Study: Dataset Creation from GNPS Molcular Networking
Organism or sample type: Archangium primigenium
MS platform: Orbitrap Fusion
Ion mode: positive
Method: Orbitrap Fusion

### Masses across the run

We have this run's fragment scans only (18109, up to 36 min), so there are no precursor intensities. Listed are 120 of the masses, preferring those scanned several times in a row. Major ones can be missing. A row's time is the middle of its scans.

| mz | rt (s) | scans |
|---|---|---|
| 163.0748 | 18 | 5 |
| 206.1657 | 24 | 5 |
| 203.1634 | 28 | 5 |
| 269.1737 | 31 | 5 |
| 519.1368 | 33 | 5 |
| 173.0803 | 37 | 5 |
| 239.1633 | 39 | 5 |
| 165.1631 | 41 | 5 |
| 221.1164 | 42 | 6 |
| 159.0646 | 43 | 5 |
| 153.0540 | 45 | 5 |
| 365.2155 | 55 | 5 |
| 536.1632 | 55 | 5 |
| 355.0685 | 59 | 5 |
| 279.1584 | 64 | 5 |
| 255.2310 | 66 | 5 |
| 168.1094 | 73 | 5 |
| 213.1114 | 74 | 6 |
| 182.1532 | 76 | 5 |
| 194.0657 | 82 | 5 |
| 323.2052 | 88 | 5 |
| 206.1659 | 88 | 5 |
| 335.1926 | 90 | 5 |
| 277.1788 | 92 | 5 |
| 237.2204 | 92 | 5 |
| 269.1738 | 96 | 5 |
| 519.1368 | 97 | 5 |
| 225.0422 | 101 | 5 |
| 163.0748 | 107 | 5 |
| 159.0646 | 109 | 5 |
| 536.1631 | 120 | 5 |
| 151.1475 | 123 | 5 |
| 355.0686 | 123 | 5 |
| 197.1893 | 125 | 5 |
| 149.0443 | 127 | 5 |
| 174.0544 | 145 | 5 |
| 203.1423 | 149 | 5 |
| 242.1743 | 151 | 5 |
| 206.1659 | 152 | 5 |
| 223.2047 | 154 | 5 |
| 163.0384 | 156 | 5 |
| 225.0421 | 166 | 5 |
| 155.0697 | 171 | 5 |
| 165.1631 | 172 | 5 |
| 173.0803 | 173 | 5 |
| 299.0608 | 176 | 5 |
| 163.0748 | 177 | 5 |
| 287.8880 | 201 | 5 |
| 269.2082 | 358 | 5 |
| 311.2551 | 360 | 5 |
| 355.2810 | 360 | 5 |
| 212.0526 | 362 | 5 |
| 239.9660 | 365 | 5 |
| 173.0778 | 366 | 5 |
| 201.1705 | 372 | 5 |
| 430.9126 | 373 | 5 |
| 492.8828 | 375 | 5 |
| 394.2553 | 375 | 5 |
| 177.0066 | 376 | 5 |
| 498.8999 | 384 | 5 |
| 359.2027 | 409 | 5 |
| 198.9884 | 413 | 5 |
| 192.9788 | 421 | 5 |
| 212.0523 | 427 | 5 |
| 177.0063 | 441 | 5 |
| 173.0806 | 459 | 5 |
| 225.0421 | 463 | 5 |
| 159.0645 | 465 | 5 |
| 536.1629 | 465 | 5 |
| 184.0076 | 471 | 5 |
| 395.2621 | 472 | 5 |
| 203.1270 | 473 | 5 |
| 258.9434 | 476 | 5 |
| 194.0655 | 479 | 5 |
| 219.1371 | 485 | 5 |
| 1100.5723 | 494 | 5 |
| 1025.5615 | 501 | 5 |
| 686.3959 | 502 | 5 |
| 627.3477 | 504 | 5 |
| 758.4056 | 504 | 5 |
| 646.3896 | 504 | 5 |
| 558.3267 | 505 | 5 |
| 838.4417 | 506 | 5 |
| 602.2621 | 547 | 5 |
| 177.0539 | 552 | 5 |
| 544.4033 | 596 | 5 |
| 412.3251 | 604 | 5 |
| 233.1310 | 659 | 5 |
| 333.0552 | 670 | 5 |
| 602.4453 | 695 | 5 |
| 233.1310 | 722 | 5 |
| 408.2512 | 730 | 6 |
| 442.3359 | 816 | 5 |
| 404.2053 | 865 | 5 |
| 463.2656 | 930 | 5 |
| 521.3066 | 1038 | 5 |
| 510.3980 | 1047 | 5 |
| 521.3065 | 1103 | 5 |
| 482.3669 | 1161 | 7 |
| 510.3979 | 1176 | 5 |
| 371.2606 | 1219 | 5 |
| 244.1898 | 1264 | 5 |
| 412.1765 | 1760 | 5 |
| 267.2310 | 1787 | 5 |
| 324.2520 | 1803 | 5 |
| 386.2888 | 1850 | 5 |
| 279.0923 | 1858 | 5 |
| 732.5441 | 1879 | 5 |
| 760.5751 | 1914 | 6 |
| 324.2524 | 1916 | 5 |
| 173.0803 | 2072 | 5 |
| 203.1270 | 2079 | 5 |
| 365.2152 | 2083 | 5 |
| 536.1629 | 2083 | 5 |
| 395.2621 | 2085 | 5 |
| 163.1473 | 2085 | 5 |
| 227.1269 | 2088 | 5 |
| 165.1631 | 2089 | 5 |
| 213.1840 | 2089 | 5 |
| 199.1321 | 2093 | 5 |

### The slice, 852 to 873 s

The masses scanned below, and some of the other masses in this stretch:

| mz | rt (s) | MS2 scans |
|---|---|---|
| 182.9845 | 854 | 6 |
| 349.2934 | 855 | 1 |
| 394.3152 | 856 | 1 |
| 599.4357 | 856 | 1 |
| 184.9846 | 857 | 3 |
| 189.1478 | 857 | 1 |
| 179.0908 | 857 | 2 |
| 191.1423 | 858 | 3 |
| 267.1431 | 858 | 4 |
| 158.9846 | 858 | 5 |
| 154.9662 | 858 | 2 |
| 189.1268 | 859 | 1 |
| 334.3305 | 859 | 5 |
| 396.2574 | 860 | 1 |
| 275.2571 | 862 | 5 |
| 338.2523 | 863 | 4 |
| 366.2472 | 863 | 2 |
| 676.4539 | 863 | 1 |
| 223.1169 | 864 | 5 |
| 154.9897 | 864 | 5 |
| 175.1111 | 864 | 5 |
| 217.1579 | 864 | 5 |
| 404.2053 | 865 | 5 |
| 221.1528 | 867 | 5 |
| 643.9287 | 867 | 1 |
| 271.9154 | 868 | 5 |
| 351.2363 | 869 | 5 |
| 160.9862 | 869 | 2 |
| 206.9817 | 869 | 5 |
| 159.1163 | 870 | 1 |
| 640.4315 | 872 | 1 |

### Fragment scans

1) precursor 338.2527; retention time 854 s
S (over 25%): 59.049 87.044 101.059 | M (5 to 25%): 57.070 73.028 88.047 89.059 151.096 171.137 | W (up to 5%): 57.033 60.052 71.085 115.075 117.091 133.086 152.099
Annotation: Ion C16H36NO6+, likely [M+NH4]+ of C16H32O6; structure open.
Peak formulas, by exact mass:
  m/z 57.070 C4H9+
  m/z 59.049 C3H7O+
  m/z 73.028 C3H5O2+
  m/z 87.044 C4H7O2+
  m/z 89.059 C4H9O2+
  m/z 101.059 C5H9O2+
  m/z 151.096 C6H15O4+
  m/z 171.137 C10H19O2+

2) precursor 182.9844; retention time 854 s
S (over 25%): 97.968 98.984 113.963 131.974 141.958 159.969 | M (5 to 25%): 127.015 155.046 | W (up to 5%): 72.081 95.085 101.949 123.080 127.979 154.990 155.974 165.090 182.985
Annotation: Reads as iron adduct ion (FeC5H7N2O2+).

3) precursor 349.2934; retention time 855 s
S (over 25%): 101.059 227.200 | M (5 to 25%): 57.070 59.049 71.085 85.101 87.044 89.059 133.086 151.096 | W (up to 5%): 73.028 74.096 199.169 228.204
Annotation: [M+H]+ of C19H40O5; a weak lead is 2-[2-[2-(2-undecoxyethoxy)ethoxy]ethoxy]ethanol, CCCCCCCCCCCOCCOCCOCCOCCO or something close to it. Class: Organooxygen compounds.
Structure candidates for C19H40O5 [M+H]+, most likely first:
  2-[2-[2-(2-undecoxyethoxy)ethoxy]ethoxy]ethanol, CCCCCCCCCCCOCCOCCOCCOCCO 40%
  2-[2-[2-[2-(3-methyldecoxy)ethoxy]ethoxy]ethoxy]ethanol, CCCCCCCC(C)CCOCCOCCOCCOCCO 4%
  2-[2-[2-[2-(2-methyldecoxy)ethoxy]ethoxy]ethoxy]ethanol, CCCCCCCCC(C)COCCOCCOCCOCCO 4%
  none of these 52%
Peak formulas, by exact mass:
  m/z 57.070 C4H9+
  m/z 59.049 C3H7O+
  m/z 71.085 C5H11+
  m/z 73.028 C3H5O2+
  m/z 85.101 C6H13+
  m/z 87.044 C4H7O2+
  m/z 101.059 C5H9O2+
  m/z 151.096 C6H15O4+

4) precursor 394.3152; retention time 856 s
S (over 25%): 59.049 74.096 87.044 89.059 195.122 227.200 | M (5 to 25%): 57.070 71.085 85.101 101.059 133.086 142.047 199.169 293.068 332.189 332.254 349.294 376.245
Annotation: Tentative composition C20H44NO6+.
Peak formulas, by exact mass:
  m/z 57.070 C4H9+
  m/z 59.049 C3H7O+
  m/z 71.085 C5H11+
  m/z 85.101 C6H13+
  m/z 87.044 C4H7O2+
  m/z 89.059 C4H9O2+
  m/z 101.059 C5H9O2+
  m/z 195.122 C8H19O5+
  m/z 199.169 C12H23O2+
  m/z 349.294 C19H41O5+

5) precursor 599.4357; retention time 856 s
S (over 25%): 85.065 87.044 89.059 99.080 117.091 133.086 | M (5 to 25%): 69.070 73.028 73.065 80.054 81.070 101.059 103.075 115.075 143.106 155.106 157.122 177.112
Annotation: Tentative composition C30H63O11+.
Peak formulas, by exact mass:
  m/z 69.070 C5H9+
  m/z 73.028 C3H5O2+
  m/z 73.065 C4H9O+
  m/z 81.070 C6H9+
  m/z 85.065 C5H9O+
  m/z 87.044 C4H7O2+
  m/z 89.059 C4H9O2+
  m/z 99.080 C6H11O+
  m/z 101.059 C5H9O2+
  m/z 103.075 C5H11O2+
  m/z 115.075 C6H11O2+
  m/z 117.091 C6H13O2+
  m/z 143.106 C8H15O2+
  m/z 155.106 C9H15O2+
  m/z 157.122 C9H17O2+
  m/z 177.112 C8H17O4+

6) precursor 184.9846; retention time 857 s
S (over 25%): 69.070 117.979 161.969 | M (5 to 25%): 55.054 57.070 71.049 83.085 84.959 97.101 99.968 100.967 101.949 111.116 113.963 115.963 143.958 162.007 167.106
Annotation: Formula: undetermined. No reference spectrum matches.

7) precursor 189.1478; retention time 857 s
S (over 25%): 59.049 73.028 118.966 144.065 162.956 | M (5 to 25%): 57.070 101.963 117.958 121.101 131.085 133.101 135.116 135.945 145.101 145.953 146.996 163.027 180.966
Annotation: Ion C10H21O3+, likely [M+H]+ of C10H20O3; structure open. Some main peaks are unassigned, so the spectrum may be mixed.

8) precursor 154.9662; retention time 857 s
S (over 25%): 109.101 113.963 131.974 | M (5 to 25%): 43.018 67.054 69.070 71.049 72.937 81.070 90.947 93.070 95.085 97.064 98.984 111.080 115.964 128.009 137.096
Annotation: Reads as iron adduct ion (FeC4H5NO2+).

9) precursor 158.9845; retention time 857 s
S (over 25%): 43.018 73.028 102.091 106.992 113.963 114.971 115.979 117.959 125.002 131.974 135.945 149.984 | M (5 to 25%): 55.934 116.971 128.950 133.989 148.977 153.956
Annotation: Reads as iron adduct ion (FeC3H7N2O2+).

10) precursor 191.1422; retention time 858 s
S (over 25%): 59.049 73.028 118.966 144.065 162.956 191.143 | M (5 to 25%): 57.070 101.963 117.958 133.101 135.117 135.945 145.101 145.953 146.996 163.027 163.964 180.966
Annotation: Tentative composition C13H19O+. May be an in-source fragment. Some main peaks are unassigned, so the spectrum may be mixed.

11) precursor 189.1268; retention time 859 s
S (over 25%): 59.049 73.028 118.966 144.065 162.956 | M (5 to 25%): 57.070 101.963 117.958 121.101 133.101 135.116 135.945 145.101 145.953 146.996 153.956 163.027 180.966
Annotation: Tentative composition C13H17O+. Another ion of the same compound would help confirm this. Some main peaks are unassigned, so the spectrum may be mixed.

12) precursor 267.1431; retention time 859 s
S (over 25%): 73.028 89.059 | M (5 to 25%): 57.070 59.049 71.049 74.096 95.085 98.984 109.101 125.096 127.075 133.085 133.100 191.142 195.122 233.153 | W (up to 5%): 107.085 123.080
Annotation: Ion C11H23O7+, likely [M+H]+ of C11H22O7; structure open.
Peak formulas, by exact mass:
  m/z 57.070 C4H9+
  m/z 59.049 C3H7O+
  m/z 71.049 C4H7O+
  m/z 73.028 C3H5O2+
  m/z 89.059 C4H9O2+
  m/z 95.085 C7H11+
  m/z 107.085 C8H11+
  m/z 109.101 C8H13+
  m/z 123.080 C8H11O+
  m/z 125.096 C8H13O+
  m/z 127.075 C7H11O2+
  m/z 195.122 C8H19O5+

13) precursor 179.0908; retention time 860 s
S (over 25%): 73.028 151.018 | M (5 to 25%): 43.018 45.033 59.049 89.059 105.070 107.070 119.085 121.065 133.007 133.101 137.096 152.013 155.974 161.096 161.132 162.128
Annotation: Ion C7H15O5+, likely [M+H]+ of C7H14O5; structure open.

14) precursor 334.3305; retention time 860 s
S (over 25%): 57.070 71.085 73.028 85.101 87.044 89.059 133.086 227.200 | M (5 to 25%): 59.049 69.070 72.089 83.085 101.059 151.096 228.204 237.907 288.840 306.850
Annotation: Ion C19H44NO3+, likely [M+NH4]+ of C19H40O3; structure open.
Structure candidates for C19H40O3 [M+NH4]+, most likely first:
  2-(2-pentadecoxyethoxy)ethanol, CCCCCCCCCCCCCCCOCCOCCO 46%
  none of these 54%
Peak formulas, by exact mass:
  m/z 57.070 C4H9+
  m/z 59.049 C3H7O+
  m/z 69.070 C5H9+
  m/z 71.085 C5H11+
  m/z 73.028 C3H5O2+
  m/z 83.085 C6H11+
  m/z 85.101 C6H13+
  m/z 87.044 C4H7O2+
  m/z 101.059 C5H9O2+

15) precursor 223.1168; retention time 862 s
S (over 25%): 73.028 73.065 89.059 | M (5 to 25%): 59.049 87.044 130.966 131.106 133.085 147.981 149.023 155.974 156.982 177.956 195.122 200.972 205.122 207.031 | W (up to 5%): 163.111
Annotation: [M+H]+ of C9H18O6; best candidate, uncertain: 2-[2-[2-(2-hydroxyethoxy)ethoxy]ethoxy]ethyl formate, O=COCCOCCOCCOCCO.
Structure candidates for C9H18O6 [M+H]+, most likely first:
  2-[2-[2-(2-hydroxyethoxy)ethoxy]ethoxy]ethyl formate, O=COCCOCCOCCOCCO 50%
  none of these 50%
Peak formulas, by exact mass:
  m/z 59.049 C3H7O+
  m/z 73.028 C3H5O2+
  m/z 73.065 C4H9O+
  m/z 87.044 C4H7O2+
  m/z 89.059 C4H9O2+
  m/z 131.106 C7H15O2+
  m/z 195.122 C8H19O5+

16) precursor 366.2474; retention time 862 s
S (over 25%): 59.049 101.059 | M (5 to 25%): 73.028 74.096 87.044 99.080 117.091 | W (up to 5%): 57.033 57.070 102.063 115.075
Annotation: Ion C17H36NO7+, likely [M+NH4]+ of C17H32O7; structure open.
Peak formulas, by exact mass:
  m/z 59.049 C3H7O+
  m/z 73.028 C3H5O2+
  m/z 87.044 C4H7O2+
  m/z 99.080 C6H11O+
  m/z 101.059 C5H9O2+
  m/z 117.091 C6H13O2+

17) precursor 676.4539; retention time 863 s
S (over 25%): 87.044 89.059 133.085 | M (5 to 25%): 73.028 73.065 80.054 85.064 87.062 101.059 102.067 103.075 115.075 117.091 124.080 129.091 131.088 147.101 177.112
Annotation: Small ions: 147.101 C7H15O3+, 129.091 C7H13O2+, 117.091 C6H13O2+, 115.075 C6H11O2+, 103.075 C5H11O2+, 101.059 C5H9O2+, 89.059 C4H9O2+, 87.044 C4H7O2+, 85.064 C5H9O+, 73.065 C4H9O+, 73.028 C3H5O2+. Formula: undetermined. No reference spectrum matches.

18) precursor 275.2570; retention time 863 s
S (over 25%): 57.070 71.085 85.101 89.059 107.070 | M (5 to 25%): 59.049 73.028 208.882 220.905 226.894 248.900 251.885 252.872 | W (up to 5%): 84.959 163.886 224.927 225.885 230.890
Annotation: [M+H]+ of C16H34O3; probably 2-(2-dodecoxyethoxy)ethanol, CCCCCCCCCCCCOCCOCCO or a near isomer.
Peak formulas, by exact mass:
  m/z 57.070 C4H9+
  m/z 59.049 C3H7O+
  m/z 71.085 C5H11+
  m/z 73.028 C3H5O2+
  m/z 85.101 C6H13+
  m/z 107.070 C4H11O3+

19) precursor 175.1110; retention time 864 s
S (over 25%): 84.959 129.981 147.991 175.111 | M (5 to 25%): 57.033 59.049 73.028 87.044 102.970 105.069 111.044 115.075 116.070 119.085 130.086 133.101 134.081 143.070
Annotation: Tentative composition C12H15O+. This spectrum alone may not be enough to confirm it. Some main peaks are unassigned, so the spectrum may be mixed.

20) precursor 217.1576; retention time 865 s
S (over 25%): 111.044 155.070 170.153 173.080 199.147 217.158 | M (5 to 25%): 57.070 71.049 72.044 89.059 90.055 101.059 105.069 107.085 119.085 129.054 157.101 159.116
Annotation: Tentative composition C15H21O+. Some main peaks are unassigned, so the spectrum may be mixed.

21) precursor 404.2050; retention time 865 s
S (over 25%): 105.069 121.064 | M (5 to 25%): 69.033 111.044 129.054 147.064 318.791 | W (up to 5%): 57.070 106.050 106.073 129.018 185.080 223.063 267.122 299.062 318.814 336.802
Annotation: Ion C22H30NO6+, likely [M+NH4]+ of C22H26O6; structure open.
Structure candidates for C22H26O6 [M+NH4]+, most likely first:
  Cc1ccc(C2OC3COC(c4ccc(C)cc4)OC3C(C(O)CO)O2)cc1 28%
  Cc1ccc(C2OCC(C(O)C(O)C3COC(c4ccc(C)cc4)O3)O2)cc1 9%
  Cc1ccccc1C1OC2COC(c3ccccc3C)OC2C(C(O)CO)O1 4%
  Cc1ccc(C2OCC(C3OC(c4ccc(C)cc4)OC3C(O)CO)O2)cc1 3%
  none of these 56%
Peak formulas, by exact mass:
  m/z 69.033 C4H5O+
  m/z 105.069 C8H9+
  m/z 111.044 C6H7O2+
  m/z 121.064 C8H9O+
  m/z 129.054 C6H9O3+
  m/z 147.064 C6H11O4+
  m/z 267.122 C14H19O5+

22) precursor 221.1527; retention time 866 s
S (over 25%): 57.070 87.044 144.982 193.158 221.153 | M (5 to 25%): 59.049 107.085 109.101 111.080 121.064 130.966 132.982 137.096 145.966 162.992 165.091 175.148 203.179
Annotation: Ion C14H21O2+, likely [M+H]+ of C14H20O2; structure open.
Peak formulas, by exact mass:
  m/z 57.070 C4H9+
  m/z 59.049 C3H7O+
  m/z 87.044 C4H7O2+
  m/z 107.085 C8H11+
  m/z 109.101 C8H13+
  m/z 111.080 C7H11O+
  m/z 121.064 C8H9O+
  m/z 137.096 C9H13O+
  m/z 165.091 C10H13O2+
  m/z 175.148 C13H19+
  m/z 193.158 C13H21O+
  m/z 221.153 C14H21O2+ precursor

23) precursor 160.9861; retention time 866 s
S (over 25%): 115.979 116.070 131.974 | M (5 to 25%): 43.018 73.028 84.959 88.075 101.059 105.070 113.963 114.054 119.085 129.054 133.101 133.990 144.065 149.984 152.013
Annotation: Formula: undetermined. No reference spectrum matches.

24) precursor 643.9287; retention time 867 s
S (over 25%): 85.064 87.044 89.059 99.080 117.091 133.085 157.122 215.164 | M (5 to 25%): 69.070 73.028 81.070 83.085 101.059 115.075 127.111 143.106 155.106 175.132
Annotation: Small ions: 157.122 C9H17O2+, 155.106 C9H15O2+, 143.106 C8H15O2+, 127.111 C8H15O+, 117.091 C6H13O2+, 115.075 C6H11O2+, 101.059 C5H9O2+, 99.080 C6H11O+, 89.059 C4H9O2+, 87.044 C4H7O2+, 85.064 C5H9O+, 83.085 C6H11+, 81.070 C6H9+, 73.028 C3H5O2+, 69.070 C5H9+. Formula: undetermined. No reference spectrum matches.

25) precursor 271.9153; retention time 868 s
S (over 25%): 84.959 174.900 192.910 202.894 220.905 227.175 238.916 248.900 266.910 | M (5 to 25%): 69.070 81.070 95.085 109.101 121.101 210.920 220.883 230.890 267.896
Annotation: Small ions: 69.070 C5H9+. Formula: undetermined. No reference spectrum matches.

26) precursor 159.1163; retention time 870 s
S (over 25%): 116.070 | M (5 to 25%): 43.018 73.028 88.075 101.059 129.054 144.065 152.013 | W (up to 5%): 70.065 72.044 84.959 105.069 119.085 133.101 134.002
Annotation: Formula: undetermined. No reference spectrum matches.

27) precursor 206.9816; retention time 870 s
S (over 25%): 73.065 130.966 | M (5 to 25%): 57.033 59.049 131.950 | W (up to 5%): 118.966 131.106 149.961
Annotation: Mass differences fit C2H5NO2 to 131.950. Formula: undetermined. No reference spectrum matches.

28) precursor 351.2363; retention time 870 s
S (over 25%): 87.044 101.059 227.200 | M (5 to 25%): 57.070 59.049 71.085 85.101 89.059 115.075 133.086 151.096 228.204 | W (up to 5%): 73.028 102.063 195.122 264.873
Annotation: Ion C17H35O7+, likely [M+H]+ of C17H34O7; structure open.
Peak formulas, by exact mass:
  m/z 57.070 C4H9+
  m/z 59.049 C3H7O+
  m/z 71.085 C5H11+
  m/z 85.101 C6H13+
  m/z 87.044 C4H7O2+
  m/z 89.059 C4H9O2+
  m/z 101.059 C5H9O2+
  m/z 115.075 C6H11O2+
  m/z 151.096 C6H15O4+
  m/z 227.200 C14H27O2+

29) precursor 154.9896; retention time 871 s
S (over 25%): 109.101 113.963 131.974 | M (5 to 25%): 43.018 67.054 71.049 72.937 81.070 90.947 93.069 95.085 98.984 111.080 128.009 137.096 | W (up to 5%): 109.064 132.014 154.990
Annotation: Reads as iron adduct ion (FeC4H7N2O+).

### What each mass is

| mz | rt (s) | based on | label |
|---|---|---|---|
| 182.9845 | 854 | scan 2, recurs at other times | probably an iron adduct ion (perhaps background, or a peak's tail) |
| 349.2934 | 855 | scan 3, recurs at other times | tentatively 2-[2-[2-(2-undecoxyethoxy)ethoxy]ethoxy]ethanol or an isomer, C19H40O5 [M+H]+, usually a lab contaminant (perhaps background, or a peak's tail) |
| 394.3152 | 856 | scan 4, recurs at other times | tentatively C20H44NO6+ (perhaps background, or a peak's tail) |
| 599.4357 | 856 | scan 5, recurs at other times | tentatively C30H63O11+ (perhaps background, or a peak's tail) |
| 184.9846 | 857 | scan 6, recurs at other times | unknown (perhaps background, or a peak's tail) |
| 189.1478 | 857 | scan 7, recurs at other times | probably C10H20O3 [M+H]+ (the spectrum may be mixed) (perhaps background, or a peak's tail) |
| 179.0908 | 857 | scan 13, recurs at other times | probably C7H14O5 [M+H]+ (perhaps background, or a peak's tail) |
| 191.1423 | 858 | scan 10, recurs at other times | tentatively C13H19O+ (the spectrum may be mixed) (perhaps background, or a peak's tail) |
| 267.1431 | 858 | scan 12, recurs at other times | probably C11H22O7 [M+H]+ (perhaps background, or a peak's tail) |
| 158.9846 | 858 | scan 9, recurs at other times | probably an iron adduct ion (perhaps background, or a peak's tail) |
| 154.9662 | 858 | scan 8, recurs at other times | probably an iron adduct ion (perhaps background, or a peak's tail) |
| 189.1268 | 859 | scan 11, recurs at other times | tentatively C13H17O+ (the spectrum may be mixed) (perhaps background, or a peak's tail) |
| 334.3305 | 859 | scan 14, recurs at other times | probably C19H40O3 [M+NH4]+ (perhaps background, or a peak's tail) |
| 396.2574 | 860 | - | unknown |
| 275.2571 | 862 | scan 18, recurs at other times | likely 2-(2-dodecoxyethoxy)ethanol or an isomer, C16H34O3 [M+H]+, usually a lab contaminant (perhaps background, or a peak's tail) |
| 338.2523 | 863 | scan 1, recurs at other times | probably C16H32O6 [M+NH4]+ (perhaps background, or a peak's tail) |
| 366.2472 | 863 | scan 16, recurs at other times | probably C17H32O7 [M+NH4]+ (perhaps background, or a peak's tail) |
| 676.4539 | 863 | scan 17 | unknown |
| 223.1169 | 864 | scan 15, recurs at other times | tentatively 2-[2-[2-(2-hydroxyethoxy)ethoxy]ethoxy]ethyl formate, C9H18O6 [M+H]+, usually a lab contaminant (perhaps background, or a peak's tail) |
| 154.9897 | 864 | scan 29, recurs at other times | probably an iron adduct ion (perhaps background, or a peak's tail) |
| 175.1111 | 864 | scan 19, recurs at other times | tentatively C12H15O+ (the spectrum may be mixed) (perhaps background, or a peak's tail) |
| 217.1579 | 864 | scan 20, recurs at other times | tentatively C15H21O+ (the spectrum may be mixed) (perhaps background, or a peak's tail) |
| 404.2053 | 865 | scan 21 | probably C22H26O6 [M+NH4]+ |
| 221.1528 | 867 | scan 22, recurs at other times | probably C14H20O2 [M+H]+ (perhaps background, or a peak's tail) |
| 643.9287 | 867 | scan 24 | unknown |
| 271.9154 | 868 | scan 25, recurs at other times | unknown (perhaps background, or a peak's tail) |
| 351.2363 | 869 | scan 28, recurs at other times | probably C17H34O7 [M+H]+ (perhaps background, or a peak's tail) |
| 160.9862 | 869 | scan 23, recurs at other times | unknown (perhaps background, or a peak's tail) |
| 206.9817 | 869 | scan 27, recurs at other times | unknown (perhaps background, or a peak's tail) |
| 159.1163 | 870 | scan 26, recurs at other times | unknown (perhaps background, or a peak's tail) |
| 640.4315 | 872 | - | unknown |